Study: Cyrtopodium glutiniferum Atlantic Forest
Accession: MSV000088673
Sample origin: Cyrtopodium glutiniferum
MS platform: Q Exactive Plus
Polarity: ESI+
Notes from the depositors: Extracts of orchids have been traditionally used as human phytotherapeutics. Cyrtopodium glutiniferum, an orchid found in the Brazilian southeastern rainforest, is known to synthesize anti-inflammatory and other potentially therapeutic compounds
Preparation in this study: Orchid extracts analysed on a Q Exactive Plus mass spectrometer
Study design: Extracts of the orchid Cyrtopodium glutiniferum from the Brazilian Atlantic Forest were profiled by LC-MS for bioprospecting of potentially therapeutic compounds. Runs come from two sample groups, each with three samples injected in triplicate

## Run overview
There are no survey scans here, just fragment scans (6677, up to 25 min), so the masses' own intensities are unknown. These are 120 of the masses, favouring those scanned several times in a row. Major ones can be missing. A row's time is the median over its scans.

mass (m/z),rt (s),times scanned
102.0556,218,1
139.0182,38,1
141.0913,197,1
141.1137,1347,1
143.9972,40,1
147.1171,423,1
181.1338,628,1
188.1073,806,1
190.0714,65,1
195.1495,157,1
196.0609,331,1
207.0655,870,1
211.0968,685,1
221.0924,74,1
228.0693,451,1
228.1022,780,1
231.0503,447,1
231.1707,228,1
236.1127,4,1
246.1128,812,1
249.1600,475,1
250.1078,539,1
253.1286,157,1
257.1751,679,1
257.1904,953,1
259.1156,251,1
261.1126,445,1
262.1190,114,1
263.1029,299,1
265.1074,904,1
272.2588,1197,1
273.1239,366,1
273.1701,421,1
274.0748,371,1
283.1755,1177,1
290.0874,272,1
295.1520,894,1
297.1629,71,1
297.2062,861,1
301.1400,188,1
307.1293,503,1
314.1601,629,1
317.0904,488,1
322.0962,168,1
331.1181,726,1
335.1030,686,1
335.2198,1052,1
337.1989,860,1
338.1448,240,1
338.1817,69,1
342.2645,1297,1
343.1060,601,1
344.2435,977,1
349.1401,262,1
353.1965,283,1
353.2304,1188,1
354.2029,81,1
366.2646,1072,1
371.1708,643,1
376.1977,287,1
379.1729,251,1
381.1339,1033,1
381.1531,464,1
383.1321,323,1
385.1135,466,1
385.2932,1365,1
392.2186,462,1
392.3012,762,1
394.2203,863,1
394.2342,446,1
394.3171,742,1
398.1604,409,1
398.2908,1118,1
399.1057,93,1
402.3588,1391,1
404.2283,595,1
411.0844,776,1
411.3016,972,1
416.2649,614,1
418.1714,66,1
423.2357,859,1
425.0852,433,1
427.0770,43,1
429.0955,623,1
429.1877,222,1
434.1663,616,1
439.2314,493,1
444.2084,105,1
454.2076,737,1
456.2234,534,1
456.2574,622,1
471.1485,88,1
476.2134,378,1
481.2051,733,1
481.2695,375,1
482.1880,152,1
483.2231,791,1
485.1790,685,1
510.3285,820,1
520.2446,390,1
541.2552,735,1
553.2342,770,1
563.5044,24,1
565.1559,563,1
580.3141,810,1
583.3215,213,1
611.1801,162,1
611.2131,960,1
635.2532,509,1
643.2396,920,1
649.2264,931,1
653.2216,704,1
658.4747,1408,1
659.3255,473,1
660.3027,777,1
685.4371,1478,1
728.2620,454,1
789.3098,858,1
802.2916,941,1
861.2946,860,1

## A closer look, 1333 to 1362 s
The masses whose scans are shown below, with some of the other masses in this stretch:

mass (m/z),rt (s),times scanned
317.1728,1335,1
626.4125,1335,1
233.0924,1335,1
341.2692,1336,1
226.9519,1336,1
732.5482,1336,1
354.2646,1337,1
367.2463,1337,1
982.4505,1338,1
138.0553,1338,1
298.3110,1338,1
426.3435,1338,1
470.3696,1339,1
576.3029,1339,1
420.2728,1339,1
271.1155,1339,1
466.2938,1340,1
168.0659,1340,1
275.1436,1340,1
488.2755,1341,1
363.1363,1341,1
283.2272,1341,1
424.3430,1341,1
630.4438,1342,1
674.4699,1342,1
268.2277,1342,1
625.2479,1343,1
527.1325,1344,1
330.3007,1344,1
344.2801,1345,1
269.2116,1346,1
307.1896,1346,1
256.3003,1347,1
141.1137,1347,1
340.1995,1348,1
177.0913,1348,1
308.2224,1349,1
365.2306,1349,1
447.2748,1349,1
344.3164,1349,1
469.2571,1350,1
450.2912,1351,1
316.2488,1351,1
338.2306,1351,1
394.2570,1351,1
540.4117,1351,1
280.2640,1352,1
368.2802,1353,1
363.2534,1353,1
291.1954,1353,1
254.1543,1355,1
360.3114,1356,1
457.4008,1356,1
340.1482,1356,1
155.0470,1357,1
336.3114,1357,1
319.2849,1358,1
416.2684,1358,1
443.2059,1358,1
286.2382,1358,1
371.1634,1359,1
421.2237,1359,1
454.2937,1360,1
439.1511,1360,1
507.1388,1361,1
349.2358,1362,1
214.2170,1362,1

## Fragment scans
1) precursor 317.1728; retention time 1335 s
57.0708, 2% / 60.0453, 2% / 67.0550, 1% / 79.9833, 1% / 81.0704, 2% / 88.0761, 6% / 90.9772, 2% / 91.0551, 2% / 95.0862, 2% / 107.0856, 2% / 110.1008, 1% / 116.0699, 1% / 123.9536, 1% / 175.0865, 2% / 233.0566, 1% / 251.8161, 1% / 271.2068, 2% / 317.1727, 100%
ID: Low-mass fragments fit 107.0856 C8H11+, 95.0862 C7H11+, 91.0551 C7H7+, 88.0761 C4H10NO+, 81.0704 C6H9+, 67.0550 C5H7+. Commonly read as 91.0551 (benzyl or tropylium), though other structures fit.

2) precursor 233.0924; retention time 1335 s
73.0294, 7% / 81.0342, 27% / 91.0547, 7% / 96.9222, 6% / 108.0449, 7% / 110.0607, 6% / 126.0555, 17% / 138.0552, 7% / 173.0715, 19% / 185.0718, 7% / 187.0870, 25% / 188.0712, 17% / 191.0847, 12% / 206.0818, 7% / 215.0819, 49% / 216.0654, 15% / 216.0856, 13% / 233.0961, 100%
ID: Precursor loses H2O to 215.0819, CH3NO to 188.0712, CH2O2 to 187.0870, C2H4O2 to 173.0715. Low-mass fragments fit 173.0715 C10H9N2O+, 126.0555 C6H8NO2+, 110.0607 C6H8NO+, 108.0449 C6H6NO+, 91.0547 C7H7+, 81.0342 C5H5O+.

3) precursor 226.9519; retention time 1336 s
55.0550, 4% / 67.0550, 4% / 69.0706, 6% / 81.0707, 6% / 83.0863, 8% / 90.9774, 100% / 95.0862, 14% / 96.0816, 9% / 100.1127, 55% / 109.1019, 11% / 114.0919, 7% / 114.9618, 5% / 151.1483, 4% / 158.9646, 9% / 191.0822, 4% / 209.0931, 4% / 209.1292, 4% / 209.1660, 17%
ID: Likely salt cluster ion. Confidence 0.97.

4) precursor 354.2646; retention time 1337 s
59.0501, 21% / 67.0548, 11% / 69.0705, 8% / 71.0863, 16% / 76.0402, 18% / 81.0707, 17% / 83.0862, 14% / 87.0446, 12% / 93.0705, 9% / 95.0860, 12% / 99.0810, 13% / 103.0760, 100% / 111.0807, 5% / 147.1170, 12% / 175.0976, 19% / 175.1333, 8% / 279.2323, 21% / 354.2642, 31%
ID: Tentatively the lipid FA 18:2;O amide of glycine (C20H35NO4, [M+H]+). Confidence 0.80.
Fragment ions: 59.0501 C3H7O+ | 67.0548 C5H7+ | 69.0705 C5H9+ | 71.0863 C5H11+ | 76.0402 C2H6NO2+ | 81.0707 C6H9+ | 83.0862 C6H11+ | 87.0446 C4H7O2+ | 93.0705 C7H9+ | 95.0860 C7H11+ | 99.0810 C6H11O+ | 103.0760 C5H11O2+ | 111.0807 C7H11O+ | 147.1170 C11H15+ | 175.0976 C8H15O4+ | 175.1333 C9H19O3+ | 354.2642 precursor

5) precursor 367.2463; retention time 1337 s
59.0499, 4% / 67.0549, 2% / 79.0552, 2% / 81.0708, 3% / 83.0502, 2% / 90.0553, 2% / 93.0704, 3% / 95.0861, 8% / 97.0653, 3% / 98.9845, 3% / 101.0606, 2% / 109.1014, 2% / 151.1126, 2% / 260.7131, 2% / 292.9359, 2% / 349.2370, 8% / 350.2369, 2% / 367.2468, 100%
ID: Tentatively bempedoic acid, CC(C)(CCCCCC(O)CCCCCC(C)(C)C(=O)O)C(=O)O or a related isomer (C19H36O5, [M+Na]+). Confidence 0.62.
Fragment ions: 59.0499 C3H7O+ | 67.0549 C5H7+ | 79.0552 C6H7+ | 81.0708 C6H9+ | 83.0502 C5H7O+ | 93.0704 C7H9+ | 95.0861 C7H11+ | 97.0653 C6H9O+ | 101.0606 C5H9O2+ | 109.1014 C8H13+ | 151.1126 C10H15O+ | 349.2370 C19H34NaO4+ | 367.2468 precursor

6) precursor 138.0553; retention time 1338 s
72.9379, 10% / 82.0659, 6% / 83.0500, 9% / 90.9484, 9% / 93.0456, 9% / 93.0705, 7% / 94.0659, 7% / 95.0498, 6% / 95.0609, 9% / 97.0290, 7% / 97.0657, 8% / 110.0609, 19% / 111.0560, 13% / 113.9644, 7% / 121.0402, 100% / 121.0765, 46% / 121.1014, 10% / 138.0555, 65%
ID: Tentative composition C7H8NO2+. Much of the strong signal is not assigned to this ion.

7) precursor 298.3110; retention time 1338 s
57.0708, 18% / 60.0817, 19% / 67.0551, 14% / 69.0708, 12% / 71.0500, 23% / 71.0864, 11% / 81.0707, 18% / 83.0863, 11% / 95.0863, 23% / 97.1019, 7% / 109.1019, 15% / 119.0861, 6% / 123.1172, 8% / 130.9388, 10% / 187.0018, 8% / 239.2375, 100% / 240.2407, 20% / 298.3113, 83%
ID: Ion C19H40NO+, likely [M]+ of C19H40NO; structure open. Confidence 0.74.
Chance of each structure for C19H40NO [M]+: CCCCCCCCCCCCC(=O)CCC[N+](C)(C)C (in silico): 15% | trimethyl(5-oxohexadecyl)azanium, CCCCCCCCCCCC(=O)CCCC[N+](C)(C)C: 5% | none of these: 80%
Fragment ions: 57.0708 C4H9+ | 60.0817 C3H10N+ | 67.0551 C5H7+ | 69.0708 C5H9+ | 71.0500 C4H7O+ | 71.0864 C5H11+ | 81.0707 C6H9+ | 83.0863 C6H11+ | 95.0863 C7H11+ | 97.1019 C7H13+ | 109.1019 C8H13+ | 123.1172 C9H15+ | 239.2375 C16H31O+ | 298.3113 precursor

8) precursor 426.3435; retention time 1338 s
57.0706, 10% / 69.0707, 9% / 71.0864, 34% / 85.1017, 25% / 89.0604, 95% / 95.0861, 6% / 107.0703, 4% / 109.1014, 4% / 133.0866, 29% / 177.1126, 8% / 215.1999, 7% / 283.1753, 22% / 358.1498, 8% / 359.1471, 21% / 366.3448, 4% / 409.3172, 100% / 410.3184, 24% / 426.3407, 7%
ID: Tentatively CCCCCCCCCOCCOCCOCCOCCOCCOCCO (C21H44O7, [M+NH4]+). Confidence 0.59. Likely class: Organooxygen compounds.
Chance of each structure for C21H44O7 [M+NH4]+: CCCCCCCCCOCCOCCOCCOCCOCCOCCO: 59% | none of these: 41%
Fragment ions: 57.0706 C4H9+ | 69.0707 C5H9+ | 71.0864 C5H11+ | 85.1017 C6H13+ | 89.0604 C4H9O2+ | 95.0861 C7H11+ | 107.0703 C4H11O3+ | 109.1014 C8H13+ | 133.0866 C6H13O3+ | 177.1126 C8H17O4+ | 409.3172 C21H45O7+ | 426.3407 precursor

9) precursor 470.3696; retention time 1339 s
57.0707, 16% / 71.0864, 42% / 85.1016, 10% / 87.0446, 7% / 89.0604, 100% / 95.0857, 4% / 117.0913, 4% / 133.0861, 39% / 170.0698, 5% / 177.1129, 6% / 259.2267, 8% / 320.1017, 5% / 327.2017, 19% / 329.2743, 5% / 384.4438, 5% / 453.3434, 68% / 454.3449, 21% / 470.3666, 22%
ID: Tentatively CCCCCCCCCOCCOCCOCCOCCOCCOCCOCCO or a related isomer (C23H48O8, [M+NH4]+). Confidence 0.52. Likely class: Organooxygen compounds.
Chance of each structure for C23H48O8 [M+NH4]+: CCCCCCCCCOCCOCCOCCOCCOCCOCCOCCO: 39% | none of these: 61%
Fragment ions: 57.0707 C4H9+ | 71.0864 C5H11+ | 85.1016 C6H13+ | 87.0446 C4H7O2+ | 89.0604 C4H9O2+ | 95.0857 C7H11+ | 117.0913 C6H13O2+ | 133.0861 C6H13O3+ | 177.1129 C8H17O4+ | 453.3434 C23H49O8+ | 470.3666 precursor

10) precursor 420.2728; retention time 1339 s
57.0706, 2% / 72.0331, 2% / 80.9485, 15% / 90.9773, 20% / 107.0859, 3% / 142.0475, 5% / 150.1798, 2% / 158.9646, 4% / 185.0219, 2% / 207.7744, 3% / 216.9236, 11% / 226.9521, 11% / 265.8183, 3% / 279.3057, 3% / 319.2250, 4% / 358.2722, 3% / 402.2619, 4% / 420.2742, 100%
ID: Ion C22H39NNaO5+, likely [M+Na]+ of C22H39NO5; structure open.

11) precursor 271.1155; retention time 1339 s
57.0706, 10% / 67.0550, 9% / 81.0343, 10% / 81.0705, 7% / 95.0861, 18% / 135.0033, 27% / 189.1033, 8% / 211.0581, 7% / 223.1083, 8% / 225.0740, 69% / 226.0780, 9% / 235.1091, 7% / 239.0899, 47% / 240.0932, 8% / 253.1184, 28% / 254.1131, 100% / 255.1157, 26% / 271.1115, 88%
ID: Tentative formulas, best first: C17H19OS+, score 0.50. Under C17H19OS+: fragment formulas: 239.0899 C16H15S+, 225.0740 C15H13S+, 211.0581 C14H11S+, 95.0861 C7H11+, 81.0705 C6H9+, 81.0343 C5H5O+, 67.0550 C5H7+, 57.0706 C4H9+. Precursor loses CH4O to 239.0899, C2H6O to 225.0740.

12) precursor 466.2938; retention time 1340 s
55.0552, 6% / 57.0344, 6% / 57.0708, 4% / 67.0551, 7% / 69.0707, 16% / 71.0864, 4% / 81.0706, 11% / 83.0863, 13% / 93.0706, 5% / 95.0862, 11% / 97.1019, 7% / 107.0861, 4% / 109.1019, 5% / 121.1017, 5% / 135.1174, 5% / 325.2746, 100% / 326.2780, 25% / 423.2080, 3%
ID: LPE 17:1, C22H44NO7P, [M+H]+; lysophosphatidylethanolamine by its class-specific fragments.
Fragment ions: 55.0552 C4H7+ | 57.0344 C3H5O+ | 57.0708 C4H9+ | 67.0551 C5H7+ | 69.0707 C5H9+ | 81.0706 C6H9+ | 83.0863 C6H11+ | 93.0706 C7H9+ | 95.0862 C7H11+ | 97.1019 C7H13+ | 107.0861 C8H11+ | 109.1019 C8H13+ | 121.1017 C9H13+ | 135.1174 C10H15+ | 325.2746 C20H37O3+

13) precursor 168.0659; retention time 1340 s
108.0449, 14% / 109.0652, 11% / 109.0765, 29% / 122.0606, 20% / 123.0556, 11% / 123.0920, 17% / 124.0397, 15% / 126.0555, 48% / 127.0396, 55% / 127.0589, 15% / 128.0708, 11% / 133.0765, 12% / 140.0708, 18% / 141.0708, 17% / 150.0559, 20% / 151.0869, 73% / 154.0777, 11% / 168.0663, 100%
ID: Ion formula C8H10NO3+; adduct and structure open. Confidence 1.00.
Fragment ions: 108.0449 C6H6NO+ | 109.0652 C7H9O+ | 122.0606 C7H8NO+ | 124.0397 C6H6NO2+ | 126.0555 C6H8NO2+ | 127.0396 C6H7O3+ | 140.0708 C7H10NO2+ | 150.0559 C8H8NO2+ | 168.0663 precursor

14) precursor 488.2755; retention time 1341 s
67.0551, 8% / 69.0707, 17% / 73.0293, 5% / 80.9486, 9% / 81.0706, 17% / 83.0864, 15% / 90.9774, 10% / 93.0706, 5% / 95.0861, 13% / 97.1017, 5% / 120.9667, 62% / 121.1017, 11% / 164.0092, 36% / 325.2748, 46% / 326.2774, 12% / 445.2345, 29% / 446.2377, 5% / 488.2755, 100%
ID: Comes out with scan 12, and the two masses fit one molecule, C22H44NO7P, as [M+H]+ there and [M+Na]+ here. The ion is then C22H44NNaO7P+.
Fragment ions: 67.0551 C5H7+ | 69.0707 C5H9+ | 73.0293 C3H5O2+ | 81.0706 C6H9+ | 83.0864 C6H11+ | 93.0706 C7H9+ | 95.0861 C7H11+ | 97.1017 C7H13+ | 121.1017 C9H13+ | 164.0092 C2H8NNaO4P+ | 325.2748 C20H37O3+ | 445.2345 C20H39NaO7P+ | 488.2755 precursor

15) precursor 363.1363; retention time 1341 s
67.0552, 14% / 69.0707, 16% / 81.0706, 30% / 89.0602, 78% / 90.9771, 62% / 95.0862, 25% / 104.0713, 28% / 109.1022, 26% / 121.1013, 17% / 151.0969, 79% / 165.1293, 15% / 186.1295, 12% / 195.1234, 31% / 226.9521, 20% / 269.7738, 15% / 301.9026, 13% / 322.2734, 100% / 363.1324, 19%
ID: Low-mass fragments fit 109.1022 C8H13+, 104.0713 C4H10NO2+, 95.0862 C7H11+, 89.0602 C4H9O2+, 81.0706 C6H9+, 69.0707 C5H9+. Commonly read as 89.0602 (polyethylene glycol unit), though other structures fit.

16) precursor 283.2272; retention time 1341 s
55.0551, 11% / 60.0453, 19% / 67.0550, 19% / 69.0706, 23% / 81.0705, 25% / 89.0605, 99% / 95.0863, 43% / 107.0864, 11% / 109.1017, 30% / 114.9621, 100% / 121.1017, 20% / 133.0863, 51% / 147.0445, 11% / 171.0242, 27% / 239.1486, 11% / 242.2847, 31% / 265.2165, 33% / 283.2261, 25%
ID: Ion C17H31O3+, likely [M+H]+ of C17H30O3; structure open. Confidence 0.85.
Fragment ions: 55.0551 C4H7+ | 67.0550 C5H7+ | 69.0706 C5H9+ | 81.0705 C6H9+ | 95.0863 C7H11+ | 107.0864 C8H11+ | 109.1017 C8H13+ | 121.1017 C9H13+ | 283.2261 precursor

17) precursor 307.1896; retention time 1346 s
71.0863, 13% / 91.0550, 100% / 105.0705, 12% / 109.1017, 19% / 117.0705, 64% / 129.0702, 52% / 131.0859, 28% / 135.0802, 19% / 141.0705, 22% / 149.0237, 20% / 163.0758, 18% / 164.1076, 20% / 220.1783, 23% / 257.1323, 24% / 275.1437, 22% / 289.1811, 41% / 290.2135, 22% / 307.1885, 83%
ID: Precursor loses H2O to 289.1811. Low-mass fragments fit 149.0237 C8H5O3+, 131.0859 C10H11+, 129.0702 C10H9+, 117.0705 C9H9+, 109.1017 C8H13+, 105.0705 C8H9+, 91.0550 C7H7+, 71.0863 C5H11+. Commonly read as 149.0237 (phthalate), 91.0550 (benzyl or tropylium), though other structures fit.

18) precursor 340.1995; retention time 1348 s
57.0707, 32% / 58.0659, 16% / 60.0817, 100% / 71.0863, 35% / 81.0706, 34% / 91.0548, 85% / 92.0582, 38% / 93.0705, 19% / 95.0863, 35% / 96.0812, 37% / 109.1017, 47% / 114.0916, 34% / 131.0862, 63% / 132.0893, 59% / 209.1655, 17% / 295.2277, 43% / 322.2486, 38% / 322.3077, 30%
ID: Low-mass fragments fit 131.0862 C10H11+, 114.0916 C6H12NO+, 109.1017 C8H13+, 96.0812 C6H10N+, 95.0863 C7H11+, 93.0705 C7H9+, 91.0548 C7H7+, 81.0706 C6H9+, 71.0863 C5H11+, 58.0659 C3H8N+, 57.0707 C4H9+. Commonly read as 91.0548 (benzyl or tropylium), though other structures fit.

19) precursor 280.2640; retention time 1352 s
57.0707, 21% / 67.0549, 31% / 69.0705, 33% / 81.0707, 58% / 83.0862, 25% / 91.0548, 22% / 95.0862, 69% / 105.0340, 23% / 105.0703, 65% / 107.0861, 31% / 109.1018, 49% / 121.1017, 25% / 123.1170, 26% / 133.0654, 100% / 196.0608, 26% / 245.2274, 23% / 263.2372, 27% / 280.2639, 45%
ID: Ion formula C18H34NO+; adduct and structure open. Confidence 1.00.
Fragment ions: 57.0707 C4H9+ | 67.0549 C5H7+ | 69.0705 C5H9+ | 81.0707 C6H9+ | 83.0862 C6H11+ | 91.0548 C7H7+ | 95.0862 C7H11+ | 105.0703 C8H9+ | 107.0861 C8H11+ | 109.1018 C8H13+ | 121.1017 C9H13+ | 123.1170 C9H15+ | 245.2274 C18H29+ | 280.2639 precursor

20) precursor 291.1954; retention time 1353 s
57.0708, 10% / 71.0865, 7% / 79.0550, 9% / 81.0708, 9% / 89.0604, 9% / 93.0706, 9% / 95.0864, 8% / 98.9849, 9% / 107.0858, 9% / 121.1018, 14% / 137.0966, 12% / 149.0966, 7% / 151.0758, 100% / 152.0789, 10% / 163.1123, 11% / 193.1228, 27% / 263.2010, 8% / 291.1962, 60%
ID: Precursor ion composition C18H27O3+; no structure assigned.
Fragment ions: 57.0708 C4H9+ | 71.0865 C5H11+ | 79.0550 C6H7+ | 81.0708 C6H9+ | 93.0706 C7H9+ | 95.0864 C7H11+ | 107.0858 C8H11+ | 121.1018 C9H13+ | 137.0966 C9H13O+ | 149.0966 C10H13O+ | 151.0758 C9H11O2+ | 163.1123 C11H15O+ | 193.1228 C12H17O2+ | 263.2010 C17H27O2+ | 291.1962 precursor

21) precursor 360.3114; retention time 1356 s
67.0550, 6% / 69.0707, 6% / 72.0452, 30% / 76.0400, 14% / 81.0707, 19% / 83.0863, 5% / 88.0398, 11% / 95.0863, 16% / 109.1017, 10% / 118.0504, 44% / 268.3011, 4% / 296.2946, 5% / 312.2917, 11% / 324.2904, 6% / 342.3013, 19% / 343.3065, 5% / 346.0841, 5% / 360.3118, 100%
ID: Ion C20H42NO4+, likely [M+H]+ of C20H41NO4; structure open. Confidence 0.98. Likely class: Carboxylic acids and derivatives.
Chance of each structure for C20H41NO4 [M+H]+: CCCCCCCCCCCCCCCC(O)C(CO)NCC(=O)O (in silico): 17% | none of these: 83%
Fragment ions: 67.0550 C5H7+ | 69.0707 C5H9+ | 72.0452 C3H6NO+ | 76.0400 C2H6NO2+ | 81.0707 C6H9+ | 83.0863 C6H11+ | 88.0398 C3H6NO2+ | 95.0863 C7H11+ | 109.1017 C8H13+ | 118.0504 C4H8NO3+ | 268.3011 C18H38N+ | 312.2917 C19H38NO2+ | 342.3013 C20H40NO3+ | 360.3118 precursor

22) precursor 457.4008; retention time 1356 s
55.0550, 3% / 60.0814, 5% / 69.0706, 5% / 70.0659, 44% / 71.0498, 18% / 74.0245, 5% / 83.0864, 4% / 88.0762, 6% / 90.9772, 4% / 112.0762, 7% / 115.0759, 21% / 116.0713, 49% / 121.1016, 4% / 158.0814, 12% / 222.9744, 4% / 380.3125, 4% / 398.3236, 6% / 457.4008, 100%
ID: Tentative composition C26H53N2O4+. Confidence 0.56.
Fragment ions: 55.0550 C4H7+ | 60.0814 C3H10N+ | 69.0706 C5H9+ | 70.0659 C4H8N+ | 71.0498 C4H7O+ | 74.0245 C2H4NO2+ | 83.0864 C6H11+ | 88.0762 C4H10NO+ | 112.0762 C6H10NO+ | 115.0759 C6H11O2+ | 116.0713 C5H10NO2+ | 121.1016 C9H13+ | 158.0814 C7H12NO3+ | 457.4008 precursor

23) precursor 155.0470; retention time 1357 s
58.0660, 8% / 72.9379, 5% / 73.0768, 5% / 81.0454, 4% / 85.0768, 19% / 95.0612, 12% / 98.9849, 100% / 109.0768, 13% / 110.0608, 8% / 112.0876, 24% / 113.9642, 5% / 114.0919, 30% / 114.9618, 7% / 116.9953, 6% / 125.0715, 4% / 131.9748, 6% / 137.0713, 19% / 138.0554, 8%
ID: Tentative composition C4H12O4P+.

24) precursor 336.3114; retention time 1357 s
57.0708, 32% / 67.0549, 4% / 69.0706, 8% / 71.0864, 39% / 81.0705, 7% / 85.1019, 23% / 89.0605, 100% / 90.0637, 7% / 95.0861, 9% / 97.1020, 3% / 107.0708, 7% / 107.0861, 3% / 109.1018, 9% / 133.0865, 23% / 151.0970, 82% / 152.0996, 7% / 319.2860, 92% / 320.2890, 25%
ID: [M+NH4]+ of C18H38O4: Triethylene Glycol Monododecyl Ether, CCCCCCCCCCCCOCCOCCOCCO, or an isomer much like it. Confidence 0.96.
Chance of each structure for C18H38O4 [M+NH4]+: Triethylene Glycol Monododecyl Ether, CCCCCCCCCCCCOCCOCCOCCO: 39% | 2-[2-[2-(10-methylundecoxy)ethoxy]ethoxy]ethanol, CC(C)CCCCCCCCCOCCOCCOCCO: 3% | none of these: 58%
Fragment ions: 57.0708 C4H9+ | 69.0706 C5H9+ | 71.0864 C5H11+ | 81.0705 C6H9+ | 85.1019 C6H13+ | 95.0861 C7H11+ | 107.0708 C4H11O3+ | 109.1018 C8H13+ | 151.0970 C6H15O4+ | 319.2860 C18H39O4+

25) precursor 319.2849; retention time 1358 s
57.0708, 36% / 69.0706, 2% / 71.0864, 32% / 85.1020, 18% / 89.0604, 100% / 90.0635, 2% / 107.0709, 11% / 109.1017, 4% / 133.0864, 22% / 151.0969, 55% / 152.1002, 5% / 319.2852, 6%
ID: Comes out with scan 24, and together they fit one molecule, C18H38O4, as [M+NH4]+ there and [M+H]+ here. That would make the ion C18H39O4+.
Fragment ions: 57.0708 C4H9+ | 71.0864 C5H11+ | 85.1020 C6H13+ | 107.0709 C4H11O3+ | 109.1017 C8H13+ | 151.0969 C6H15O4+ | 319.2852 precursor

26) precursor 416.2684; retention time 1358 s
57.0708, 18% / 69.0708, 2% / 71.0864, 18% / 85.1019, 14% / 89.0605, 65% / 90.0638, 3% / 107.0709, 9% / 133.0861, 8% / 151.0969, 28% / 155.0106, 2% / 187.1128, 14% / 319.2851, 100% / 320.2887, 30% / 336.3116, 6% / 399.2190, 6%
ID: Tentatively 2-[2-(2-dodecoxyethoxy)ethoxy]ethyl hydrogen sulfate, CCCCCCCCCCCCOCCOCCOCCOS(=O)(=O)O or a related isomer (C18H38O7S, [M+NH4]+). Confidence 0.67. Likely class: Organic sulfuric acids and derivatives.
Fragment ions: 57.0708 C4H9+ | 71.0864 C5H11+ | 85.1019 C6H13+ | 89.0605 C4H9O2+ | 107.0709 C4H11O3+ | 133.0861 C6H13O3+ | 151.0969 C6H15O4+ | 187.1128 C13H15O+ | 319.2851 C18H39O4+

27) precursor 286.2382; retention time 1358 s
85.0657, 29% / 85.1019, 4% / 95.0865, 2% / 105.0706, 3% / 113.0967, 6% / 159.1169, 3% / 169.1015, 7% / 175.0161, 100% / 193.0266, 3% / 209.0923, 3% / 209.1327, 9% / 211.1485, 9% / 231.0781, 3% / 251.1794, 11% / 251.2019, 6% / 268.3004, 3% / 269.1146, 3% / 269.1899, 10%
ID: Tentative composition C16H32NO3+. Much of the strong signal is not assigned to this ion.

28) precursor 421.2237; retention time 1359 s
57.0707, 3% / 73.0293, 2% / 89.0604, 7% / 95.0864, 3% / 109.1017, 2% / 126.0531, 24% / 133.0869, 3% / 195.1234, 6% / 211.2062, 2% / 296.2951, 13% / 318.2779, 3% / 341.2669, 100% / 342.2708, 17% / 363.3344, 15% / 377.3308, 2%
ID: Elutes with scan 26, and the two masses fit one molecule, C18H38O7S, as [M+NH4]+ there and [M+Na]+ here. So this ion is probably C18H38NaO7S+.

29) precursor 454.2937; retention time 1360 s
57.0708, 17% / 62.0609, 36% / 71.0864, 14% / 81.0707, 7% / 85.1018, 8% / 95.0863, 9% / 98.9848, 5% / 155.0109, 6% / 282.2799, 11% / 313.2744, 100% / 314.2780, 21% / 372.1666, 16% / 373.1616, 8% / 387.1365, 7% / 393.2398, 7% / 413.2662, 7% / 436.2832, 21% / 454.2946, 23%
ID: Level 3: LPE 16:0 | C21H44NO7P | [M+H]+. Branching and the place of the chain on the backbone are not determined.
Fragment ions: 57.0708 C4H9+ | 62.0609 C2H8NO+ | 71.0864 C5H11+ | 81.0707 C6H9+ | 85.1018 C6H13+ | 95.0863 C7H11+ | 98.9848 H4O4P+ | 155.0109 C3H8O5P+ | 282.2799 C18H36NO+ | 454.2946 precursor

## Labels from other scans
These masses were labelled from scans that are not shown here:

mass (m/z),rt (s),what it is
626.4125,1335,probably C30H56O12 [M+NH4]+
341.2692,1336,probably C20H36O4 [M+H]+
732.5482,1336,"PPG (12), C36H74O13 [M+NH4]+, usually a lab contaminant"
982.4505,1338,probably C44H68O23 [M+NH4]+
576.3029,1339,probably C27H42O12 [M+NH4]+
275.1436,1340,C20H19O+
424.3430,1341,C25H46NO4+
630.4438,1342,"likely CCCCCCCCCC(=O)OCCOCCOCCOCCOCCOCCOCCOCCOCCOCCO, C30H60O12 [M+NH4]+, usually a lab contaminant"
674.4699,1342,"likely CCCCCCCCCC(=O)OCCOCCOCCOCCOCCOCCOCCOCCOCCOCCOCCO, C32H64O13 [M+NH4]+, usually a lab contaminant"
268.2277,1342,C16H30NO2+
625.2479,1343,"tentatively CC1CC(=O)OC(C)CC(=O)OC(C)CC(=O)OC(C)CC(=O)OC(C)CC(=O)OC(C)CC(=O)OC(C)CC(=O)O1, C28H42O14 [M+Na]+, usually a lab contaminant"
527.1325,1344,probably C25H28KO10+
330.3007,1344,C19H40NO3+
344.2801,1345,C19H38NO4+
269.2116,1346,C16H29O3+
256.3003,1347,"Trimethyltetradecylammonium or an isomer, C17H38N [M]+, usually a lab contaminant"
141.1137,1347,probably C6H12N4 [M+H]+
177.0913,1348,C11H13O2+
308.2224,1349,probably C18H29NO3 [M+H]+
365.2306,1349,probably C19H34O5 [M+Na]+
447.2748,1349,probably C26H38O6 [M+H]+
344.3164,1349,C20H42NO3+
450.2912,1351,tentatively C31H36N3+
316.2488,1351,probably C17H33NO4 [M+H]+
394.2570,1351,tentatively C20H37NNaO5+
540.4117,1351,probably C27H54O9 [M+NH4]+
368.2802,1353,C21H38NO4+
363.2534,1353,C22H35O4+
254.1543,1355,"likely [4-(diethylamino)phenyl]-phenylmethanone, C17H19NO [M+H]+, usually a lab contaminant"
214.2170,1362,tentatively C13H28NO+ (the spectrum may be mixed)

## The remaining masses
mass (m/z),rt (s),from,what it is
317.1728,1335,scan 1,no label
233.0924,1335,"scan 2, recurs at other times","no label (perhaps background, or a peak's tail)"
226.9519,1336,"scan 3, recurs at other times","probably a salt cluster ion (perhaps background, or a peak's tail)"
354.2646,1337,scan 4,"tentatively FA 18:2;O amide of glycine, C20H35NO4 [M+H]+"
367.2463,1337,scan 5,"tentatively bempedoic acid or an isomer, C19H36O5 [M+Na]+"
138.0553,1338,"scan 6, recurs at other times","tentatively C7H8NO2+ (the spectrum may be mixed) (perhaps background, or a peak's tail)"
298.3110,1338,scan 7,probably C19H40NO [M]+
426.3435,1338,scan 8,"tentatively CCCCCCCCCOCCOCCOCCOCCOCCOCCO, C21H44O7 [M+NH4]+, usually a lab contaminant"
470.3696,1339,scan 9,"tentatively CCCCCCCCCOCCOCCOCCOCCOCCOCCOCCO or an isomer, C23H48O8 [M+NH4]+, usually a lab contaminant"
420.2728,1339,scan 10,probably C22H39NO5 [M+Na]+
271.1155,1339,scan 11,no label
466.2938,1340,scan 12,"LPE 17:1, C22H44NO7P [M+H]+"
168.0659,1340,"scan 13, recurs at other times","C8H10NO3+ (perhaps background, or a peak's tail)"
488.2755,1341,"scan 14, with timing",probably [M+Na]+ of the molecule that gives 466.2938 (LPE 17:1)
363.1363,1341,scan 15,no label
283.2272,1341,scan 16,probably C17H30O3 [M+H]+
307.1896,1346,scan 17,no label
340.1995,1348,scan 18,no label
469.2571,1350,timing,probably [M+Na]+ of the molecule that gives 447.2748 (C26H38O6)
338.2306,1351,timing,probably [M+Na]+ of the molecule that gives 316.2488 (C17H33NO4)
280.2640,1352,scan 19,C18H34NO+
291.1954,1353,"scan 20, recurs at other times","C18H27O3+ (perhaps background, or a peak's tail)"
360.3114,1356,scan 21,probably C20H41NO4 [M+H]+
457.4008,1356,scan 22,tentatively C26H53N2O4+
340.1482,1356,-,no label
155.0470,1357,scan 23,tentatively C4H12O4P+
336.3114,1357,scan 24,"Triethylene Glycol Monododecyl Ether or an isomer, C18H38O4 [M+NH4]+, usually a lab contaminant"
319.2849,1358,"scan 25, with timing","probably [M+H]+ of the molecule that gives 336.3114 (Triethylene Glycol Monododecyl Ether or an isomer), usually a lab contaminant"
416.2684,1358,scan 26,"tentatively 2-[2-(2-dodecoxyethoxy)ethoxy]ethyl hydrogen sulfate or an isomer, C18H38O7S [M+NH4]+, usually a lab contaminant"
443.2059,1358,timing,"probably [M+2Na-H]+ of the molecule that gives 416.2684 (C18H38O7S), usually a lab contaminant"
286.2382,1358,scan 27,tentatively C16H32NO3+ (the spectrum may be mixed)
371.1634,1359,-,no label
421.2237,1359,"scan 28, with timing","probably [M+Na]+ of the molecule that gives 416.2684 (C18H38O7S), usually a lab contaminant"
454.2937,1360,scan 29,"LPE 16:0, C21H44NO7P [M+H]+"
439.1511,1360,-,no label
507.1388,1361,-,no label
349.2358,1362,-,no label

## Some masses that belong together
- At 1340 s, 2 masses probably come from one molecule, LPE 17:1 (C22H44NO7P): 466.2938 [M+H]+ and 488.2755 [M+Na]+.
- At 1349 s, 2 masses probably come from one molecule, C26H38O6: 447.2748 [M+H]+ and 469.2571 [M+Na]+.
- At 1351 s, 2 masses probably come from one molecule, C17H33NO4: 316.2488 [M+H]+ and 338.2306 [M+Na]+.
- At 1357 s, 2 masses probably come from one molecule, Triethylene Glycol Monododecyl Ether or an isomer (C18H38O4), usually a lab contaminant: 336.3114 [M+NH4]+ and 319.2849 [M+H]+.
- At 1358 s, 3 masses probably come from one molecule, tentatively 2-[2-(2-dodecoxyethoxy)ethoxy]ethyl hydrogen sulfate or an isomer (C18H38O7S), usually a lab contaminant: 416.2684 [M+NH4]+, 421.2237 [M+Na]+ and 443.2059 [M+2Na-H]+.